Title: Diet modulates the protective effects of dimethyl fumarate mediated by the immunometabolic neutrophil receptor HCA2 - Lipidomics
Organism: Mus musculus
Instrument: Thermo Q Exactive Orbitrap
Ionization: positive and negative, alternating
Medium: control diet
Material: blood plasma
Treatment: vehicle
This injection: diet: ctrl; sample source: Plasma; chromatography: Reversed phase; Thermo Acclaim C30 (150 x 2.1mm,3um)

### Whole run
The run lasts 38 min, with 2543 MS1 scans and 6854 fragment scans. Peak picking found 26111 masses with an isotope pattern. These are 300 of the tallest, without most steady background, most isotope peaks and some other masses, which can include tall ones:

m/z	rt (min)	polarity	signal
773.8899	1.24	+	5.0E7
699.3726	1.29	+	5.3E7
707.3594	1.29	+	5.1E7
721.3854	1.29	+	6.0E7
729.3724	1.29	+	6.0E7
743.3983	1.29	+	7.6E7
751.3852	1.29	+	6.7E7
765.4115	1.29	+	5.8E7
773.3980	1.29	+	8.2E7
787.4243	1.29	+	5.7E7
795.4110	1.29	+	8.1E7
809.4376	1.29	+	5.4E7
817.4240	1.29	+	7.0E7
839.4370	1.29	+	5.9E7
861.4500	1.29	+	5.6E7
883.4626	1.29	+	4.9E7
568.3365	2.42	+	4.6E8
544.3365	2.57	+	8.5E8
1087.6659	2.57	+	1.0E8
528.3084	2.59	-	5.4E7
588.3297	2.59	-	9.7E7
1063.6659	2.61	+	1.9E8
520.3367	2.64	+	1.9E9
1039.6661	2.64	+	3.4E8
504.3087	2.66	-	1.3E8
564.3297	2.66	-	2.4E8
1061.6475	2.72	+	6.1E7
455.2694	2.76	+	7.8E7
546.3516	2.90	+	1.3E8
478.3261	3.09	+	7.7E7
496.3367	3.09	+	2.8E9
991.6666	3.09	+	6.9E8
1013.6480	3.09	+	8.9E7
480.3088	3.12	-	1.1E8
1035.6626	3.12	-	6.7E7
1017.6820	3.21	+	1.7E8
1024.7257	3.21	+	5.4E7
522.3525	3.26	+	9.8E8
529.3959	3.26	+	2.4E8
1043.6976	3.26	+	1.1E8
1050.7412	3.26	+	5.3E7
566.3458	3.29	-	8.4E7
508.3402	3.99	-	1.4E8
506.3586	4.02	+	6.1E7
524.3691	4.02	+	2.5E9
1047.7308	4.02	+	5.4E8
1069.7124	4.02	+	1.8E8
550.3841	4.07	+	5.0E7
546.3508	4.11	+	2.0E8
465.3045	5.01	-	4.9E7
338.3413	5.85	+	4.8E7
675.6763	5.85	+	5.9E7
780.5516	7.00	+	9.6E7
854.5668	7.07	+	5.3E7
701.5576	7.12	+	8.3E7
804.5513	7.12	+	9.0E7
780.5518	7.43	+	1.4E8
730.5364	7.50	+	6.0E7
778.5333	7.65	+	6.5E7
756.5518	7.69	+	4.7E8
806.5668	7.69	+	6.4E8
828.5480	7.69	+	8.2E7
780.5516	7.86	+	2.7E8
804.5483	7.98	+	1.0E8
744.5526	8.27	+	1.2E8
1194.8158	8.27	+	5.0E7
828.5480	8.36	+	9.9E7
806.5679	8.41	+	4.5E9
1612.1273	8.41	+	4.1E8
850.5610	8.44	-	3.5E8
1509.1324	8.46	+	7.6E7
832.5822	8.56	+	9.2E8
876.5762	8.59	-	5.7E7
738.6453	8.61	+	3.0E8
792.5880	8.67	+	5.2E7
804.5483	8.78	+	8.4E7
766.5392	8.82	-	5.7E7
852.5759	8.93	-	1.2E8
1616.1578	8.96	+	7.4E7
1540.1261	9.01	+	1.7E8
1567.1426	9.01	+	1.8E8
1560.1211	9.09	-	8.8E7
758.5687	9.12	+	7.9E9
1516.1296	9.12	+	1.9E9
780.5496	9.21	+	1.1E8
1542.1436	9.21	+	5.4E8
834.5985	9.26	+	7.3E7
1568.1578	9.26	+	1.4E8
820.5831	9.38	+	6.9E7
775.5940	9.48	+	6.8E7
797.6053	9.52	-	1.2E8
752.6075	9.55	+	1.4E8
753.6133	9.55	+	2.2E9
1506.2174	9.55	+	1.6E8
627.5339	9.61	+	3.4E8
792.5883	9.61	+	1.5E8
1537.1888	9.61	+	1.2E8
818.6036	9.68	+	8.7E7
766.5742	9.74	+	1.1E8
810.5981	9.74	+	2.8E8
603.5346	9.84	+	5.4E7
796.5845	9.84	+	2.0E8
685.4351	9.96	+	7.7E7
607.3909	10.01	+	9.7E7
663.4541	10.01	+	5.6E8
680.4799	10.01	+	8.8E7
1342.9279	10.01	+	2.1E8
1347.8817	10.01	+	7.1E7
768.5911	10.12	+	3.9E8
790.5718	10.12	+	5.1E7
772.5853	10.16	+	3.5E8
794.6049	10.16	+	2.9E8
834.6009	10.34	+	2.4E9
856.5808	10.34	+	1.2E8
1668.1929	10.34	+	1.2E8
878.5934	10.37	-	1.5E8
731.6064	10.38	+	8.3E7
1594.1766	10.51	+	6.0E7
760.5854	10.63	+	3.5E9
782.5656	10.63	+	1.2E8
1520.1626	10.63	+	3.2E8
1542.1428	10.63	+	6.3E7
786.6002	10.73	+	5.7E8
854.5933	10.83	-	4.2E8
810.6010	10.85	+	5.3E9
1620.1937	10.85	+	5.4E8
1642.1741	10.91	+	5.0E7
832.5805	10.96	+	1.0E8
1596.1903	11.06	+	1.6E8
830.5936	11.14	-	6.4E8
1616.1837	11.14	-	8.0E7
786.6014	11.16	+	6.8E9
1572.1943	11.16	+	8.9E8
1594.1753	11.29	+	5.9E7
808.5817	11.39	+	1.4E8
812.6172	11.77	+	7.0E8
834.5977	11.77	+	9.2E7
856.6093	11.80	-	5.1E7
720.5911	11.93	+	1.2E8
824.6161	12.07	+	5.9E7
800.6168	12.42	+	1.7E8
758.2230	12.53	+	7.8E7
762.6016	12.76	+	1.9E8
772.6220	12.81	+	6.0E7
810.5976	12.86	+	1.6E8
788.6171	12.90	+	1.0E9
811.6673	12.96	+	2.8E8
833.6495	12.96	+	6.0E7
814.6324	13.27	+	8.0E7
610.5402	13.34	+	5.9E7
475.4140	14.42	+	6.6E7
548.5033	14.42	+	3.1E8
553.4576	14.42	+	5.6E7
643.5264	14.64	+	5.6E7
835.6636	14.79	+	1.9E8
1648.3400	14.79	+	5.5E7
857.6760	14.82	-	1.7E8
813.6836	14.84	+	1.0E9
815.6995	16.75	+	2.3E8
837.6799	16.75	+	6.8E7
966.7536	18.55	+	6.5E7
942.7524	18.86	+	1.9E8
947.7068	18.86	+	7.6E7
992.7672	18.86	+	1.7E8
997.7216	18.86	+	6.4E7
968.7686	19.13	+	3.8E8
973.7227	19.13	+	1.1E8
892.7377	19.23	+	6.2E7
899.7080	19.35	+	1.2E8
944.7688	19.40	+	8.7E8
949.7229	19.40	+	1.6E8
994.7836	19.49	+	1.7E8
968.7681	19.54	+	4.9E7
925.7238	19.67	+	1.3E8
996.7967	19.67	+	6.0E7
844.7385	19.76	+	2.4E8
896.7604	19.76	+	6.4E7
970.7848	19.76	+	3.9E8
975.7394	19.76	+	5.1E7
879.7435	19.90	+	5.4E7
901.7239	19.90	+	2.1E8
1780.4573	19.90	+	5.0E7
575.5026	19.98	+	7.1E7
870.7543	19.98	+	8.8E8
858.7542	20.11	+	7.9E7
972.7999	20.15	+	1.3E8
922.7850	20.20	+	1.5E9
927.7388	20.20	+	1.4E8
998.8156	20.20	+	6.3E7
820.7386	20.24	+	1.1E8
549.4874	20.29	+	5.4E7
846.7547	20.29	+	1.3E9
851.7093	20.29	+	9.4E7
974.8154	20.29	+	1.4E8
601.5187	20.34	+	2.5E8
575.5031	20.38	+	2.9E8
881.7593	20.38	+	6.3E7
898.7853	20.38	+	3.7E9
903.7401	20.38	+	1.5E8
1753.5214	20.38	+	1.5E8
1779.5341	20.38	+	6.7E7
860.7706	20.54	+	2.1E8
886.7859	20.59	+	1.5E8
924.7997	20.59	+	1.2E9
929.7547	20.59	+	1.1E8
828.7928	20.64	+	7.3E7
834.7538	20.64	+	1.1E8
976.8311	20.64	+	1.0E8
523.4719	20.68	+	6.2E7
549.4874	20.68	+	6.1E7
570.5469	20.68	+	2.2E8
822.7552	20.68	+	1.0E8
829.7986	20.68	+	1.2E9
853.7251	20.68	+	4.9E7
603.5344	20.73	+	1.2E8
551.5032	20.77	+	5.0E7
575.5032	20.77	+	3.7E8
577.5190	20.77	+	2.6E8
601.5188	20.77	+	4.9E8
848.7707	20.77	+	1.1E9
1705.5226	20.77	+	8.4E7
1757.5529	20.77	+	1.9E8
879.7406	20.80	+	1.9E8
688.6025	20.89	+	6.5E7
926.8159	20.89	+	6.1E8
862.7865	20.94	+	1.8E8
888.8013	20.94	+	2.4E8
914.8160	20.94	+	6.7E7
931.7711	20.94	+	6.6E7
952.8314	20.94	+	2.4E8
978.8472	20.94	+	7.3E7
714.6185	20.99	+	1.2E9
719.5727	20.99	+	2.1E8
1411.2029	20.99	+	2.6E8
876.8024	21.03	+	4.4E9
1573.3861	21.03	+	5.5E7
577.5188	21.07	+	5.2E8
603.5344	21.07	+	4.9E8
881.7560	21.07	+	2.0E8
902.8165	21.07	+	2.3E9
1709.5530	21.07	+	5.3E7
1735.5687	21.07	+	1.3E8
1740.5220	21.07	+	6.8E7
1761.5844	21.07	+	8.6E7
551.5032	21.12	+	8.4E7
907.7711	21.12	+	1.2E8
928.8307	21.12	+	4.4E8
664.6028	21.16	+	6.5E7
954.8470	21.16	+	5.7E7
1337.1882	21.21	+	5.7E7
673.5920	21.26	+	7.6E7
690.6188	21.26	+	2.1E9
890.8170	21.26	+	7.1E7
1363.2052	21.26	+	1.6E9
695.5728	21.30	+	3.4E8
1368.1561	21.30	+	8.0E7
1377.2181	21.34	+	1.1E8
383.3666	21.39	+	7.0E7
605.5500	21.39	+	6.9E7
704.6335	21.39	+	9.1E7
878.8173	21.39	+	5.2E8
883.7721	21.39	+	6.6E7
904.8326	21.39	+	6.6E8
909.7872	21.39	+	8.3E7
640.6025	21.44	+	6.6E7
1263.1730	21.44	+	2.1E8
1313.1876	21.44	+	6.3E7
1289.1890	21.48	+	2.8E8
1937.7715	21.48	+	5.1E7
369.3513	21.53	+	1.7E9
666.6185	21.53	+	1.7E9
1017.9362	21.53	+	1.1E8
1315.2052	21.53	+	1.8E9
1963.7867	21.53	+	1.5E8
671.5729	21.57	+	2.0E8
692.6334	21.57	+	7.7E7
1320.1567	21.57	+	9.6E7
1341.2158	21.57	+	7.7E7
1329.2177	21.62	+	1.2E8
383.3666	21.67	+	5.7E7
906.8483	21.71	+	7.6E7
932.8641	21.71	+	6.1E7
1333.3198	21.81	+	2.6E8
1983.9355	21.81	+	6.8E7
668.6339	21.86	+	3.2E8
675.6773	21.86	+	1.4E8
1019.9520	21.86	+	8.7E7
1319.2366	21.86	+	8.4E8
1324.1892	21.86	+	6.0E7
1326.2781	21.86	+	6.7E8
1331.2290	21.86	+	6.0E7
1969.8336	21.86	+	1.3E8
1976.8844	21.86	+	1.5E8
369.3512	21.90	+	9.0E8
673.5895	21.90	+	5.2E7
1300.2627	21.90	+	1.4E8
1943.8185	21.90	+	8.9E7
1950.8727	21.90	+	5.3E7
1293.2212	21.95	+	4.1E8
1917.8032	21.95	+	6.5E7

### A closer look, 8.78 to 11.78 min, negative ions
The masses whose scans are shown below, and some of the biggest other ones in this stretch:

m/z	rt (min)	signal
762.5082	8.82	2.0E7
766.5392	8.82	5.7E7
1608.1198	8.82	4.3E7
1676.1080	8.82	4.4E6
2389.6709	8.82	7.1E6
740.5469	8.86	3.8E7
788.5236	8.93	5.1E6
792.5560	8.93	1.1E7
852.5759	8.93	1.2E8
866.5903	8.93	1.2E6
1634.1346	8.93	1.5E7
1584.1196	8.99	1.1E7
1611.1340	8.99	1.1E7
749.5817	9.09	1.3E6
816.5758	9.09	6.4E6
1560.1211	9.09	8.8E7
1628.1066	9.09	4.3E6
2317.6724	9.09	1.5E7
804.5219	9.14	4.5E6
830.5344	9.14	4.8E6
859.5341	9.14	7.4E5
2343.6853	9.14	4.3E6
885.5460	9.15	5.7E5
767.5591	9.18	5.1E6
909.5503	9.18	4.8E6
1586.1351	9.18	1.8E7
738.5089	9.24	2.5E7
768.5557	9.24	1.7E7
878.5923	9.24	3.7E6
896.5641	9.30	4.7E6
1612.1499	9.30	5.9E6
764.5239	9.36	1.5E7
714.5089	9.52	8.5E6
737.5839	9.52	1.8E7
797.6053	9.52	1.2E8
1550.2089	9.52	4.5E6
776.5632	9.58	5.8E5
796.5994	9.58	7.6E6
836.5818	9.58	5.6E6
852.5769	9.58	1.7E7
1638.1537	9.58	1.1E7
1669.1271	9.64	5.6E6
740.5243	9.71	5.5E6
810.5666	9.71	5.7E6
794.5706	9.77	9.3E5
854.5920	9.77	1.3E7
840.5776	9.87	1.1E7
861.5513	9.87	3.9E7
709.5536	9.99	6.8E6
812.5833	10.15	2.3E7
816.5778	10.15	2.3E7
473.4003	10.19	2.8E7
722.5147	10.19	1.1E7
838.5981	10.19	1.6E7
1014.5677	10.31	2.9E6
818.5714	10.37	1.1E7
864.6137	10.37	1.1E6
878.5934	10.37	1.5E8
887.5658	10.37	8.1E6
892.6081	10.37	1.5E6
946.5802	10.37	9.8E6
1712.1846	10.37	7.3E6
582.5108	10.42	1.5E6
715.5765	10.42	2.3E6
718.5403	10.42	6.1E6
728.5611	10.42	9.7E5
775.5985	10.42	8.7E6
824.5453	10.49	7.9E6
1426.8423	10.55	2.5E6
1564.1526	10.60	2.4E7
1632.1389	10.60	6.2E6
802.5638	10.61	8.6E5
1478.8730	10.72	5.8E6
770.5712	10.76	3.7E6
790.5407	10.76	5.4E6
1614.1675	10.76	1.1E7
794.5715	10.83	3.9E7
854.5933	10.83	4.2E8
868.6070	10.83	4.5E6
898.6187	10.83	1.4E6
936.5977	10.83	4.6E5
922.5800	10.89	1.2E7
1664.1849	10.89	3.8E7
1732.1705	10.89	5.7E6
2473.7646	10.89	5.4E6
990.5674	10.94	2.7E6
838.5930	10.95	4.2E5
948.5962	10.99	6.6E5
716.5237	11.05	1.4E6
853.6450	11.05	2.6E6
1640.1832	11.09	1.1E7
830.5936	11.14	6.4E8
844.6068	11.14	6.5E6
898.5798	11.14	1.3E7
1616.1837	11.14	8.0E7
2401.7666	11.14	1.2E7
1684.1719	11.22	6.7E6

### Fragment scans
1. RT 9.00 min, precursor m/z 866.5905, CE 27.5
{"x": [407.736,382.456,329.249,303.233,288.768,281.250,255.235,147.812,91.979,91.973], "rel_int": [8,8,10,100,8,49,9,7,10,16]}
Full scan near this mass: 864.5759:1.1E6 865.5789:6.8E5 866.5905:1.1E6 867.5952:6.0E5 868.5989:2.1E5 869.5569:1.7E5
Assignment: The ion is C48H85NO10P-. Likely class: Glycerophospholipids.
Peak assignments:
255.235 C16H31O2-
281.250 C18H33O2-
303.233 C20H31O2-
329.249 C22H33O2-

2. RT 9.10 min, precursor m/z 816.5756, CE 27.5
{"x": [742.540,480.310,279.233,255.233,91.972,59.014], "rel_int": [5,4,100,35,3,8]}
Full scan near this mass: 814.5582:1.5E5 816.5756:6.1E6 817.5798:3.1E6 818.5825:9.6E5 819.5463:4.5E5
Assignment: phosphatidylcholine; PC 16:0_18:2; C42H80NO8P; [M+CH3COO]-.
Peak assignments:
59.014 C2H3O2-
255.233 C16H31O2-
279.233 C18H31O2-
480.310 C23H47NO7P-
742.540 C41H77NO8P- (C3H6O2 lost)

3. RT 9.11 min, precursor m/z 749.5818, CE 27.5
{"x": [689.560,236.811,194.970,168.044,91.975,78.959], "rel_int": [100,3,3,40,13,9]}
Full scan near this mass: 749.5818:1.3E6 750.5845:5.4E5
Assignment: Fragments are those of a sphingomyelin. Mass fits SM 34:0;O2, C39H81N2O6P, as [M+HCOO]-. Sum composition; the individual chains are not resolved.
Peak assignments:
78.959 O3P-
168.044 C4H11NO4P-
689.560 C38H78N2O6P- (C2H4O2 lost)

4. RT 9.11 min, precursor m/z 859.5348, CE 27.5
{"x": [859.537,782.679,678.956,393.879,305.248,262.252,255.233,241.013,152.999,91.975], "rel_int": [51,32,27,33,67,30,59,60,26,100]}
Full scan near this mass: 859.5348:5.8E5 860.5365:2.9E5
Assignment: The fragments point to phosphatidylinositol: PI 16:0_20:3, C45H81O13P, [M-H]-. Double-bond positions are not determined.
Peak assignments:
241.013 C6H10O8P-
255.233 C16H31O2-
305.248 C20H33O2-
859.537 precursor

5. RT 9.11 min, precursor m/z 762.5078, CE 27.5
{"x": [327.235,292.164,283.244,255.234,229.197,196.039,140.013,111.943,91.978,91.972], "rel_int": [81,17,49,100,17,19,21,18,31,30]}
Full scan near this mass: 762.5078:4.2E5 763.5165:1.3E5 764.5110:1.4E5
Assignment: The fragments point to phosphatidylethanolamine: PE 16:0_22:6, C43H74NO8P, [M-H]-. Chain lengths come from the fragments; sn-positions and double-bond positions are open.
Peak assignments:
140.013 C2H7NO4P-
196.039 C5H11NO5P-
229.197 C17H25-
255.234 C16H31O2-
283.244 C21H31-
327.235 C22H31O2-

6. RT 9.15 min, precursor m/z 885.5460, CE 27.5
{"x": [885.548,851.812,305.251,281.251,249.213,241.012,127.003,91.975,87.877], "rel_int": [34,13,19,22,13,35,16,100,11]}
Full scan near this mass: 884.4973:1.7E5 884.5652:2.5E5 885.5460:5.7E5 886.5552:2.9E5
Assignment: Fragments are those of a phosphatidylinositol. Mass fits PI 18:1_20:3, C47H83O13P, as [M-H]-. Double-bond positions are not determined.
Peak assignments:
241.012 C6H10O8P-
281.251 C18H33O2-
305.251 C20H33O2-
885.548 precursor

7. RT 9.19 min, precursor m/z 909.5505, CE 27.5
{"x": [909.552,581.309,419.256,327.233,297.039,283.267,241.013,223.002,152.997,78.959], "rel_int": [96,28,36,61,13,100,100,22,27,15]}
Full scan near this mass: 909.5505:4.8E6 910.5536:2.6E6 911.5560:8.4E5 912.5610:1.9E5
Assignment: Level 3: PI 18:0_22:6 | C49H83O13P | [M-H]-. Chain lengths come from the fragments; sn-positions and double-bond positions are open.
Peak assignments:
78.959 O3P-
152.997 C3H6O5P-
223.002 C6H8O7P-
241.013 C6H10O8P-
283.267 C18H35O2-
297.039 C9H14O9P-
419.256 C21H40O6P-
581.309 C27H50O11P-
909.552 precursor

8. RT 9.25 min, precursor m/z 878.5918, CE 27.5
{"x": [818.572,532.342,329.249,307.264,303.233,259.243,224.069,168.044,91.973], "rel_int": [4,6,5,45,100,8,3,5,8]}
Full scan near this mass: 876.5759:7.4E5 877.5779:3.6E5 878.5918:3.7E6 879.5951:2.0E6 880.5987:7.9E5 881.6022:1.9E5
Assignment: [M+HCOO]- of PC 20:2_20:4, C48H84NO8P (rule-based lipid annotation).
Peak assignments:
168.044 C4H11NO4P-
259.243 C19H31-
303.233 C20H31O2-
307.264 C20H35O2-
329.249 C22H33O2-
532.342 C27H51NO7P-
818.572 C47H81NO8P- (C2H4O2 lost)

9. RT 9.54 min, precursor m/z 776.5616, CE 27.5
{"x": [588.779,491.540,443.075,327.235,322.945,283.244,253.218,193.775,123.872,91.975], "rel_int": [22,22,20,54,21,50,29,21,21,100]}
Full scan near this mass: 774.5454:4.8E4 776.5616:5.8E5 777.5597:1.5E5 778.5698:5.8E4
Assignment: Tentative composition C45H79NO7P-. Another ion of the same compound would help confirm this.

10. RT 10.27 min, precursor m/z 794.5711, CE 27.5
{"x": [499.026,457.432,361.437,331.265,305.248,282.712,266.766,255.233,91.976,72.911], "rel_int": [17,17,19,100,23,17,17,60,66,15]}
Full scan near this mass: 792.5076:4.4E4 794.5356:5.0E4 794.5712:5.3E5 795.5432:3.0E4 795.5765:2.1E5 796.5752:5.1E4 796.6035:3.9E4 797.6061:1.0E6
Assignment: C45H81NO8P-; most likely C45H82NO8P as [M-H]-. No structure assigned. Likely class: Glycerophospholipids.
Ranked candidates for C45H82NO8P [M-H]-:
0.18 PE-NMe2(16:0/22:4(7Z,10Z,13Z,16Z)), CCCCCC=CCC=CCC=CCC=CCCCCCC(=O)OC(COC(=O)CCCCCCCCCCCCCCC)COP(=O)(O)OCCN(C)C
0.07 PE-NMe2(18:1(9Z)/20:3(8Z,11Z,14Z)), CCCCCC=CCC=CCC=CCCCCCCC(=O)OC(COC(=O)CCCCCCCC=CCCCCCCCC)COP(=O)(O)OCCN(C)C
0.06 PE-NMe2(20:3(8Z,11Z,14Z)/18:1(9Z)), CCCCCC=CCC=CCC=CCCCCCCC(=O)OCC(COP(=O)(O)OCCN(C)C)OC(=O)CCCCCCCC=CCCCCCCCC
0.05 PE-NMe2(22:4(7Z,10Z,13Z,16Z)/16:0), CCCCCC=CCC=CCC=CCC=CCCCCCC(=O)OCC(COP(=O)(O)OCCN(C)C)OC(=O)CCCCCCCCCCCCCCC
0.64 something else
Peak assignments:
255.233 C16H31O2-
305.248 C20H33O2-
331.265 C22H35O2-
457.432 C31H55NO-•

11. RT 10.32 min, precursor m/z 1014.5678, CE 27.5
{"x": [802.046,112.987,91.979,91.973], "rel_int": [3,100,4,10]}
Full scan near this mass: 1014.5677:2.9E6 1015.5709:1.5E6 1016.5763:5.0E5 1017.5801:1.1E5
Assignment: Tentative composition C53H86NNaO14P-. Another ion of the same compound would help confirm this.

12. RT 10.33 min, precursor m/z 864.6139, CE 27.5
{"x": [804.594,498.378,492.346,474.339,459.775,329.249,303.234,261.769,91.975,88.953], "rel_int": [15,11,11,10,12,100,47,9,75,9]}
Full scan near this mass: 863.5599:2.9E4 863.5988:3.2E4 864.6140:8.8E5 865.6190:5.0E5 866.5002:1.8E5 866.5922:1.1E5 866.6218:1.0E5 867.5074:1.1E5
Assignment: Probably PC O-40:6, C48H86NO7P, as [M+HCOO]-.
Peak assignments:
303.234 C20H31O2-
329.249 C22H33O2-
492.346 C25H51NO6P-
498.378 C28H52NO6-
804.594 C47H83NO7P- (C2H4O2 lost)

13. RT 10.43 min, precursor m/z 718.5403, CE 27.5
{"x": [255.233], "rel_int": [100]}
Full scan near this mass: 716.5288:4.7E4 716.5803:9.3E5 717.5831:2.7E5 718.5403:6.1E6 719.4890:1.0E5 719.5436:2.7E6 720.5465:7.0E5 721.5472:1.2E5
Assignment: Probably PE 34:0, C39H78NO8P, as [M-H]-.
Peak assignments:
255.233 C16H31O2-

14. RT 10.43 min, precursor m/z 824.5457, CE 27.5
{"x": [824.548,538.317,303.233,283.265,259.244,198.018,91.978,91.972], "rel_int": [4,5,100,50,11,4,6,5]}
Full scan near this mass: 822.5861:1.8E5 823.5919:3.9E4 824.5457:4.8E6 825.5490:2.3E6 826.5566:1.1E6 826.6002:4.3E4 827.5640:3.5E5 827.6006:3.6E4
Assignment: C45H79NO10P-; most likely C45H80NO10P as [M-H]-. No structure assigned. Likely class: Glycerophospholipids.
Ranked candidates for C45H80NO10P [M-H]-:
0.09 CCCCCC=CCC=CCC=CCC=CCCCC(=O)OC(COC(=O)CCCCCCCCCCCCCCCCC)COP(=O)(O)OCCNCC(=O)O
0.03 CCCCCC=CCC=CCC=CCC=CCCCC(=O)OC(COC(=O)CCCCCCCCCCCCCCCCC)COP(=O)(O)OCCNC(=O)OC (in silico)
0.88 something else
Peak assignments:
259.244 C19H31-
283.265 C18H35O2-
303.233 C20H31O2-
538.317 C25H49NO9P-
824.548 precursor

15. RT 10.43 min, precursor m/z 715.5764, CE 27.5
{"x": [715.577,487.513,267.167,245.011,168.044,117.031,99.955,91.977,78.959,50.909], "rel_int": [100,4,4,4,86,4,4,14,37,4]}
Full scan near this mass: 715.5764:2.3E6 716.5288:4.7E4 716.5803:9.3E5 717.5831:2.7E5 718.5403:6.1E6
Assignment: Probably SM 35:1;O2, C40H81N2O6P, as [M-H]-.
Peak assignments:
78.959 O3P-
117.031 C3H5N2O3-
168.044 C4H11NO4P-
715.577 precursor

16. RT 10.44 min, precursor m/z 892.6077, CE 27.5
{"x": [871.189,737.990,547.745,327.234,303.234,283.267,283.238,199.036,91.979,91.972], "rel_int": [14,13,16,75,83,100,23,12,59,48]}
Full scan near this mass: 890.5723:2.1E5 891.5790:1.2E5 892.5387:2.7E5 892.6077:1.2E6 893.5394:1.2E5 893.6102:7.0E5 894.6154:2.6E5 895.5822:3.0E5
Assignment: Tentative composition C50H87NO10P-. Some main peaks are unassigned, so the spectrum may be mixed.

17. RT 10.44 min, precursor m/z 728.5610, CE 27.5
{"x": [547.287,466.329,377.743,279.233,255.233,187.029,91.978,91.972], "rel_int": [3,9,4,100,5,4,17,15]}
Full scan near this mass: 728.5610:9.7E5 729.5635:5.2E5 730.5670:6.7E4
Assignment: C41H79NO7P-; most likely C41H80NO7P as [M-H]-. No structure assigned. Likely class: Glycerophospholipids.
Peak assignments:
255.233 C16H31O2-
279.233 C18H31O2-
466.329 C23H49NO6P-

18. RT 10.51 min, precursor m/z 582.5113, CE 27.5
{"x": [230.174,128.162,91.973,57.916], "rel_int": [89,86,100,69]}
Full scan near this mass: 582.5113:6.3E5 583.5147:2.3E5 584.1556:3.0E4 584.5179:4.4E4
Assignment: Tentative composition C35H68NO5-. Some main peaks are unassigned, so the spectrum may be mixed.

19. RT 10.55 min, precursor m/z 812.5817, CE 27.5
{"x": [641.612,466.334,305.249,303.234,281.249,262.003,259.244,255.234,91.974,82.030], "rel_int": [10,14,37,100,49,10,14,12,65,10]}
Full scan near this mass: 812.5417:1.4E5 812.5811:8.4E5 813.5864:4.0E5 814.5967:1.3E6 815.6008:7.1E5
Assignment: A weak lead: PC O-36:4, C44H82NO7P, [M+HCOO]-.
Peak assignments:
82.030 C4H4NO-
255.234 C16H31O2-
259.244 C19H31-
262.003 C12H7O5P-•
281.249 C18H33O2-
303.234 C20H31O2-
305.249 C20H33O2-
466.334 C23H49NO6P-

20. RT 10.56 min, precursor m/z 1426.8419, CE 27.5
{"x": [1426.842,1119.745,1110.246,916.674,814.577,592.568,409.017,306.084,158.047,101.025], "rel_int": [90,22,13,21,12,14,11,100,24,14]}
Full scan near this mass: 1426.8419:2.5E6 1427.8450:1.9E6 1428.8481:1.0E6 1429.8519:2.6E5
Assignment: C69H124N3O27-; most likely C69H125N3O27 as [M-H]-. No structure assigned. Likely class: Sphingolipids. A better scan would help confirm this.
Ranked candidates for C69H125N3O27 [M-H]-:
0.21 CCCCCCCCCCCCCC=CC(O)C(COC1OC(CO)C(OC2OC(CO)C(OC3OC(CO)C(O)C(O)C3NC(C)=O)C(OC3(C(=O)O)CC(O)C(NC(=O)CO)C(C(O)C(O)CO)O3)C2O)C(O)C1O)NC(=O)CCCCCCCCCCCCCCCCCCC
0.79 something else
Peak assignments:
101.025 C4H5O3-
158.047 C6H8NO4-
306.084 C11H16NO9-
1426.842 precursor

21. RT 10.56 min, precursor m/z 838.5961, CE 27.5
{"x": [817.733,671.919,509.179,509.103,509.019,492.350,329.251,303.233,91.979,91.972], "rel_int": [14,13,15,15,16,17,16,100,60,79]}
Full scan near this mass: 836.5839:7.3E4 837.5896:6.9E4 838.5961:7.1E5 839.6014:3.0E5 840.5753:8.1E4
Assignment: Probably PC O-38:5, C46H84NO7P, as [M+HCOO]-. Some main peaks are unassigned, so the spectrum may be mixed.

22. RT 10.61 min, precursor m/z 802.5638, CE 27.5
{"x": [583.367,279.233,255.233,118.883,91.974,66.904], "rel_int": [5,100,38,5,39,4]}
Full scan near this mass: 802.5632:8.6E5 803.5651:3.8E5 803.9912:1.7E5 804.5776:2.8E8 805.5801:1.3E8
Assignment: C43H81NO10P-; most likely C42H80NO8P as [M+HCOO]-. No structure assigned.
Peak assignments:
255.233 C16H31O2-
279.233 C18H31O2-

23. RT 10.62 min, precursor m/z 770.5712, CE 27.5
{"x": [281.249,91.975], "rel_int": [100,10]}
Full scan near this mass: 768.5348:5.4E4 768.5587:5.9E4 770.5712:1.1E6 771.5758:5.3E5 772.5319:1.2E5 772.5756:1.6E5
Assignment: C43H81NO8P-; most likely C43H82NO8P as [M-H]-. No structure assigned. Likely class: Glycerophospholipids.
Peak assignments:
281.249 C18H33O2-

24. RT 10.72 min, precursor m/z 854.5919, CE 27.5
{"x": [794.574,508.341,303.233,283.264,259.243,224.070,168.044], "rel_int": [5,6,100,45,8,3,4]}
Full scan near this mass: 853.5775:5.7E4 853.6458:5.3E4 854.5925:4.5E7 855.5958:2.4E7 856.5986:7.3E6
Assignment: PC 18:0_20:4, C46H84NO8P, [M+HCOO]-; phosphatidylcholine by its class-specific fragments.
Peak assignments:
259.243 C19H31-
283.264 C18H35O2-
303.233 C20H31O2-
508.341 C25H51NO7P-
794.574 C45H81NO8P- (C2H4O2 lost)

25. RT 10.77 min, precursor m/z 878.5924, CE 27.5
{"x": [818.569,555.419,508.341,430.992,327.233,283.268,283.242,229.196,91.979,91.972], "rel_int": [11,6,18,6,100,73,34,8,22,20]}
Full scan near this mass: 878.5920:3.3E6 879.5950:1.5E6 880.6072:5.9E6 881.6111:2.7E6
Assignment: This mass peaks at the same time as that of scan 16, and the two masses fit one molecule, C48H84NO8P, as [M+CH3COO]- there and [M+HCOO]- here. A weak lead: PC 40:6, C48H84NO8P, [M+HCOO]-.

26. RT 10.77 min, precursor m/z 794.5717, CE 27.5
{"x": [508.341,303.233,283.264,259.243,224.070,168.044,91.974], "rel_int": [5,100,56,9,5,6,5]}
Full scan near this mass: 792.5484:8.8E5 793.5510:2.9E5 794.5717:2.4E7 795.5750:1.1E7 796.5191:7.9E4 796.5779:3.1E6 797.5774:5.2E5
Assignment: C45H81NO8P-; most likely C45H82NO8P as [M-H]-. No structure assigned. Likely class: Glycerophospholipids.
Peak assignments:
168.044 C4H11NO4P-
224.070 C7H15NO5P-
259.243 C19H31-
283.264 C18H35O2-
303.233 C20H31O2-
508.341 C25H51NO7P-

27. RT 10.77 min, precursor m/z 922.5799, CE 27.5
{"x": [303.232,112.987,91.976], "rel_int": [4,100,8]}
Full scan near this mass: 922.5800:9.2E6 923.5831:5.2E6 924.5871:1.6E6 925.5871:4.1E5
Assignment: Elutes with scan 24, and the two masses fit one molecule, C46H84NO8P, as [M+HCOO]- there and [M+HCOO+HCOONa]- here. Without that clue: Tentative composition C50H85NO12P-. A better scan would help confirm this.

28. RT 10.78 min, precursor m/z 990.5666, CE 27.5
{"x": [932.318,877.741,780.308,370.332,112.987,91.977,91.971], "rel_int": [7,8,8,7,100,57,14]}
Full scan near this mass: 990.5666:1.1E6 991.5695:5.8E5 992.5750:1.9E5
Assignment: Tentative composition C51H86NNaO14P-. Another ion of the same compound would help confirm this.
Peak assignments:
112.987 C2H2NaO4-
370.332 C22H44NO3-

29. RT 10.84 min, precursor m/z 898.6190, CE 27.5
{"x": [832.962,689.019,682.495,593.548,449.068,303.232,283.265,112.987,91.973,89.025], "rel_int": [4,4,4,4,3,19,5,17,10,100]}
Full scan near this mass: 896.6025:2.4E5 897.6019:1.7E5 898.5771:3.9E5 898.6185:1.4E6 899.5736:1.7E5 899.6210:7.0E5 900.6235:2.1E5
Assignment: Tentative composition C49H89NO11P-. Another ion of the same compound would help confirm this.
Peak assignments:
89.025 C3H5O3-
283.265 C18H35O2-
303.232 C20H31O2-

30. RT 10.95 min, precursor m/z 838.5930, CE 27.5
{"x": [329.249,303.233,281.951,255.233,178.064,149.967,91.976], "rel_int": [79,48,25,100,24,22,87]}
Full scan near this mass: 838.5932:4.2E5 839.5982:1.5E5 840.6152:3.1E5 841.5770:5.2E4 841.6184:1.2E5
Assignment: Probably PC O-38:5, C46H84NO7P, as [M+HCOO]-.
Peak assignments:
178.064 C6H13NO3P-
255.233 C16H31O2-
303.233 C20H31O2-
329.249 C22H33O2-

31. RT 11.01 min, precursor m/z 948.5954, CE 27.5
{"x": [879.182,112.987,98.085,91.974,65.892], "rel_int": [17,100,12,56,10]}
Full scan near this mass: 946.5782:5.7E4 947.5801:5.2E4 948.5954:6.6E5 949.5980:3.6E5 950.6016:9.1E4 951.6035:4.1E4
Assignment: Tentative composition C50H88NNaO12P-. Another ion of the same compound would help confirm this.
Peak assignments:
112.987 C4HO4-

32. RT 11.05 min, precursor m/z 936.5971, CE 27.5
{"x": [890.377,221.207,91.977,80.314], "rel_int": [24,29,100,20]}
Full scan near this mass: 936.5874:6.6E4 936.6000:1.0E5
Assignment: Tentative composition C49H88NNaO12P-. Another ion of the same compound would help confirm this.

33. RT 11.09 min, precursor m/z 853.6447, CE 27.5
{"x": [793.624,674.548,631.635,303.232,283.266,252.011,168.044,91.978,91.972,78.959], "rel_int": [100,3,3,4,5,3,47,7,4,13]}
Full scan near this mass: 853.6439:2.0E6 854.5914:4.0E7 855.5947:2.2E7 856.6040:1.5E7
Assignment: Probably SM 42:4;O2, C47H89N2O6P, as [M+HCOO]-.
Peak assignments:
78.959 O3P-
168.044 C4H11NO4P-
283.266 C18H35O2-
793.624 C46H86N2O6P- (C2H4O2 lost)

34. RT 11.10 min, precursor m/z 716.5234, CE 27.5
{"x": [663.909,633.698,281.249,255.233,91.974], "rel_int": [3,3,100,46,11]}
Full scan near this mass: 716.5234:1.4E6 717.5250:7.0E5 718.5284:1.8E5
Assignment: C39H75NO8P-; most likely C39H76NO8P as [M-H]-. No structure assigned. Likely class: Glycerophospholipids.
Peak assignments:
255.233 C16H31O2-
281.249 C18H33O2-

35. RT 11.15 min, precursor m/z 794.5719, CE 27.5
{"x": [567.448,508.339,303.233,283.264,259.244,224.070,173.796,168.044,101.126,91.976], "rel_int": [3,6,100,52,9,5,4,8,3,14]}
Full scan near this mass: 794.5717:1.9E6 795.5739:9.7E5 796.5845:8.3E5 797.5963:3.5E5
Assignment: C45H81NO8P-; most likely C45H82NO8P as [M-H]-. No structure assigned. Likely class: Glycerophospholipids.
Peak assignments:
168.044 C4H11NO4P-
224.070 C7H15NO5P-
259.244 C19H31-
283.264 C18H35O2-
303.233 C20H31O2-
508.339 C25H51NO7P-

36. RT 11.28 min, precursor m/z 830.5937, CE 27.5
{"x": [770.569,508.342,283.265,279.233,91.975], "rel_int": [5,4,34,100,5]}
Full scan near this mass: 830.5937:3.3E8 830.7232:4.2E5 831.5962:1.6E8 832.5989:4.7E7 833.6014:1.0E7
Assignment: Lipid: PC 18:0_18:2 (C44H84NO8P, [M+HCOO]-). Double-bond positions are not determined.
Peak assignments:
279.233 C18H31O2-
283.265 C18H35O2-
508.342 C25H51NO7P-
770.569 C43H81NO8P- (C2H4O2 lost)

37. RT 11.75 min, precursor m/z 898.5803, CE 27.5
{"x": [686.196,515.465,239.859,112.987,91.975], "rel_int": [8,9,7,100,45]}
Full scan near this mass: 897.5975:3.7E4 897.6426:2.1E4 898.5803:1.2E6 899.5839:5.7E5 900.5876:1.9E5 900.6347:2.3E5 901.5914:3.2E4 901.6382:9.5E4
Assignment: This mass peaks at the same time as that of scan 36, and together they fit one molecule, C44H84NO8P, as [M+HCOO]- there and [M+HCOO+HCOONa]- here. So this ion is probably C46H86NNaO12P-.
Peak assignments:
112.987 C2H2NaO4-

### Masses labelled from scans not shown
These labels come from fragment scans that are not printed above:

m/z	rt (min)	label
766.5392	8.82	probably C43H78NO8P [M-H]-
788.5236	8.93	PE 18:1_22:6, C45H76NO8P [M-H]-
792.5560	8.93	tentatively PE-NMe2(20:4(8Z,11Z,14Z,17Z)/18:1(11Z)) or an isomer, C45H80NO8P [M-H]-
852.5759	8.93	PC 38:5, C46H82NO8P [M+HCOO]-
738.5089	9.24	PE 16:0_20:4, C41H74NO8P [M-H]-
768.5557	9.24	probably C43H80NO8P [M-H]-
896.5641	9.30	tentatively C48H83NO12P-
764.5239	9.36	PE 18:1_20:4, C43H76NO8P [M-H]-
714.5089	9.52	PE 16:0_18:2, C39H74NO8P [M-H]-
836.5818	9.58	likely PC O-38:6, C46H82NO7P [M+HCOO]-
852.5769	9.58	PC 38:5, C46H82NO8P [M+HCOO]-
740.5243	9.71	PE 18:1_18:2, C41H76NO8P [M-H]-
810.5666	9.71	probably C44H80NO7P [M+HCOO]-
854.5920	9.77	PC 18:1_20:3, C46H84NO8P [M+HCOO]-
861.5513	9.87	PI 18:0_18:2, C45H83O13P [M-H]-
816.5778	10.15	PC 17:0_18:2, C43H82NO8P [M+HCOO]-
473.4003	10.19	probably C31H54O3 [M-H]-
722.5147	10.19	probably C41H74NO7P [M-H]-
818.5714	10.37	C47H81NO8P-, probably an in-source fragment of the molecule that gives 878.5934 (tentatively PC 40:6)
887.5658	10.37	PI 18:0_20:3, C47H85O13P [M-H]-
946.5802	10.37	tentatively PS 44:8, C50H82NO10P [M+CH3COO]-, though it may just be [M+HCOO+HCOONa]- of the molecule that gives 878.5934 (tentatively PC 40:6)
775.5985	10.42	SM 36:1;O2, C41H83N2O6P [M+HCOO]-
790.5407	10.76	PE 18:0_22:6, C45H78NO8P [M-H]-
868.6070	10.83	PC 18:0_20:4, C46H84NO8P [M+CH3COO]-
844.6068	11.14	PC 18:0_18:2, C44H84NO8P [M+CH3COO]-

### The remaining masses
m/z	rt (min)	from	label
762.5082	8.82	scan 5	PE 16:0_22:6, C43H74NO8P [M-H]-
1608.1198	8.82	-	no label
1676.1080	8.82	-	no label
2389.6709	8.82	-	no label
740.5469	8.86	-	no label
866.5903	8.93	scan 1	C48H85NO10P-
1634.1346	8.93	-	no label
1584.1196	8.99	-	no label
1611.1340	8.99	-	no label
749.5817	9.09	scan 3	SM 34:0;O2, C39H81N2O6P [M+HCOO]-
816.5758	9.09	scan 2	PC 16:0_18:2, C42H80NO8P [M+CH3COO]-
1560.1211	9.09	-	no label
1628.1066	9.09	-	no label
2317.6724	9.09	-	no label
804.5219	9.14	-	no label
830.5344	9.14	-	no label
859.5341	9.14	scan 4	PI 16:0_20:3, C45H81O13P [M-H]-
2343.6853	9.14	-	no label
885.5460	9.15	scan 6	PI 18:1_20:3, C47H83O13P [M-H]-
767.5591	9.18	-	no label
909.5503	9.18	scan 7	PI 18:0_22:6, C49H83O13P [M-H]-
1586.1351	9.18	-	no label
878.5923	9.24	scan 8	PC 20:2_20:4, C48H84NO8P [M+HCOO]-
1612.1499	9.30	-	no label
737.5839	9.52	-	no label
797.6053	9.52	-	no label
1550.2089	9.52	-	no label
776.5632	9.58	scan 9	tentatively C45H79NO7P-
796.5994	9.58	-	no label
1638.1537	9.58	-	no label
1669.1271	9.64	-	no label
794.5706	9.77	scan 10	probably C45H82NO8P [M-H]-
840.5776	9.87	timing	probably [M+HCOO]- of the molecule that gives 794.5706 (C45H82NO8P)
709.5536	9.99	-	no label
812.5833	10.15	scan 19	tentatively PC O-36:4, C44H82NO7P [M+HCOO]-
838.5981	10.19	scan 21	likely PC O-38:5, C46H84NO7P [M+HCOO]- (the spectrum may be mixed)
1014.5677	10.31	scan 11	tentatively C53H86NNaO14P-
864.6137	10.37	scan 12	likely PC O-40:6, C48H86NO7P [M+HCOO]-
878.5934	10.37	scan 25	tentatively PC 40:6, C48H84NO8P [M+HCOO]-
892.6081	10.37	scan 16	tentatively C50H87NO10P- (the spectrum may be mixed)
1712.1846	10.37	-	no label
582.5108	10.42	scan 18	tentatively C35H68NO5- (the spectrum may be mixed)
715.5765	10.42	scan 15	likely SM 35:1;O2, C40H81N2O6P [M-H]-
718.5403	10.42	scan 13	likely PE 34:0, C39H78NO8P [M-H]-
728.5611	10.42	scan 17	probably C41H80NO7P [M-H]-
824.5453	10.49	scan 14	probably C45H80NO10P [M-H]-
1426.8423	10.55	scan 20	probably C69H125N3O27 [M-H]-
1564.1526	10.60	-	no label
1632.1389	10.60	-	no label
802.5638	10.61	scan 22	probably C42H80NO8P [M+HCOO]-
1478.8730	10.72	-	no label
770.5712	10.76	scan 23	probably C43H82NO8P [M-H]-
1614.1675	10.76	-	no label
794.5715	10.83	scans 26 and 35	probably C45H82NO8P [M-H]-
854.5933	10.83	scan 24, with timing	probably [M+HCOO]- of the molecule that gives 868.6070 (PC 18:0_20:4)
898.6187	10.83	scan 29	tentatively C49H89NO11P-
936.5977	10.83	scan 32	tentatively C49H88NNaO12P-
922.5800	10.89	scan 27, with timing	tentatively C50H85NO12P-, though it may just be [M+HCOO+HCOONa]- of the molecule that gives 854.5933 (PC 18:0_20:4)
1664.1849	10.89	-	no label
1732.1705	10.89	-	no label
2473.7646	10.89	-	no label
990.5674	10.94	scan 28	tentatively C51H86NNaO14P-
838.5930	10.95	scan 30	likely PC O-38:5, C46H84NO7P [M+HCOO]-
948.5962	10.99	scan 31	tentatively C50H88NNaO12P-
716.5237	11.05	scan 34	probably C39H76NO8P [M-H]-
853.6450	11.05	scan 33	likely SM 42:4;O2, C47H89N2O6P [M+HCOO]-
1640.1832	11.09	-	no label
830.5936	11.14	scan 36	PC 18:0_18:2, C44H84NO8P [M+HCOO]-
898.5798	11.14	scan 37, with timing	probably [M+HCOO+HCOONa]- of the molecule that gives 830.5936 (PC 18:0_18:2)
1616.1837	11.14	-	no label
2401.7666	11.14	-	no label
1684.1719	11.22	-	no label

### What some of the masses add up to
- At 9.77 min, 2 masses probably come from one molecule, C45H82NO8P: 794.5706 [M-H]- and 840.5776 [M+HCOO]-.
- At 10.37 min, 2 masses probably come from one molecule, tentatively PC 40:6 (C48H84NO8P): 878.5934 [M+HCOO]- and 818.5714 fragment.
- At 10.83 min, 2 masses probably come from one molecule, PC 18:0_20:4 (C46H84NO8P): 868.6070 [M+CH3COO]- and 854.5933 [M+HCOO]-.
- At 11.14 min, 2 masses probably come from one molecule, PC 18:0_18:2 (C44H84NO8P): 830.5936 [M+HCOO]- and 898.5798 [M+HCOO+HCOONa]-.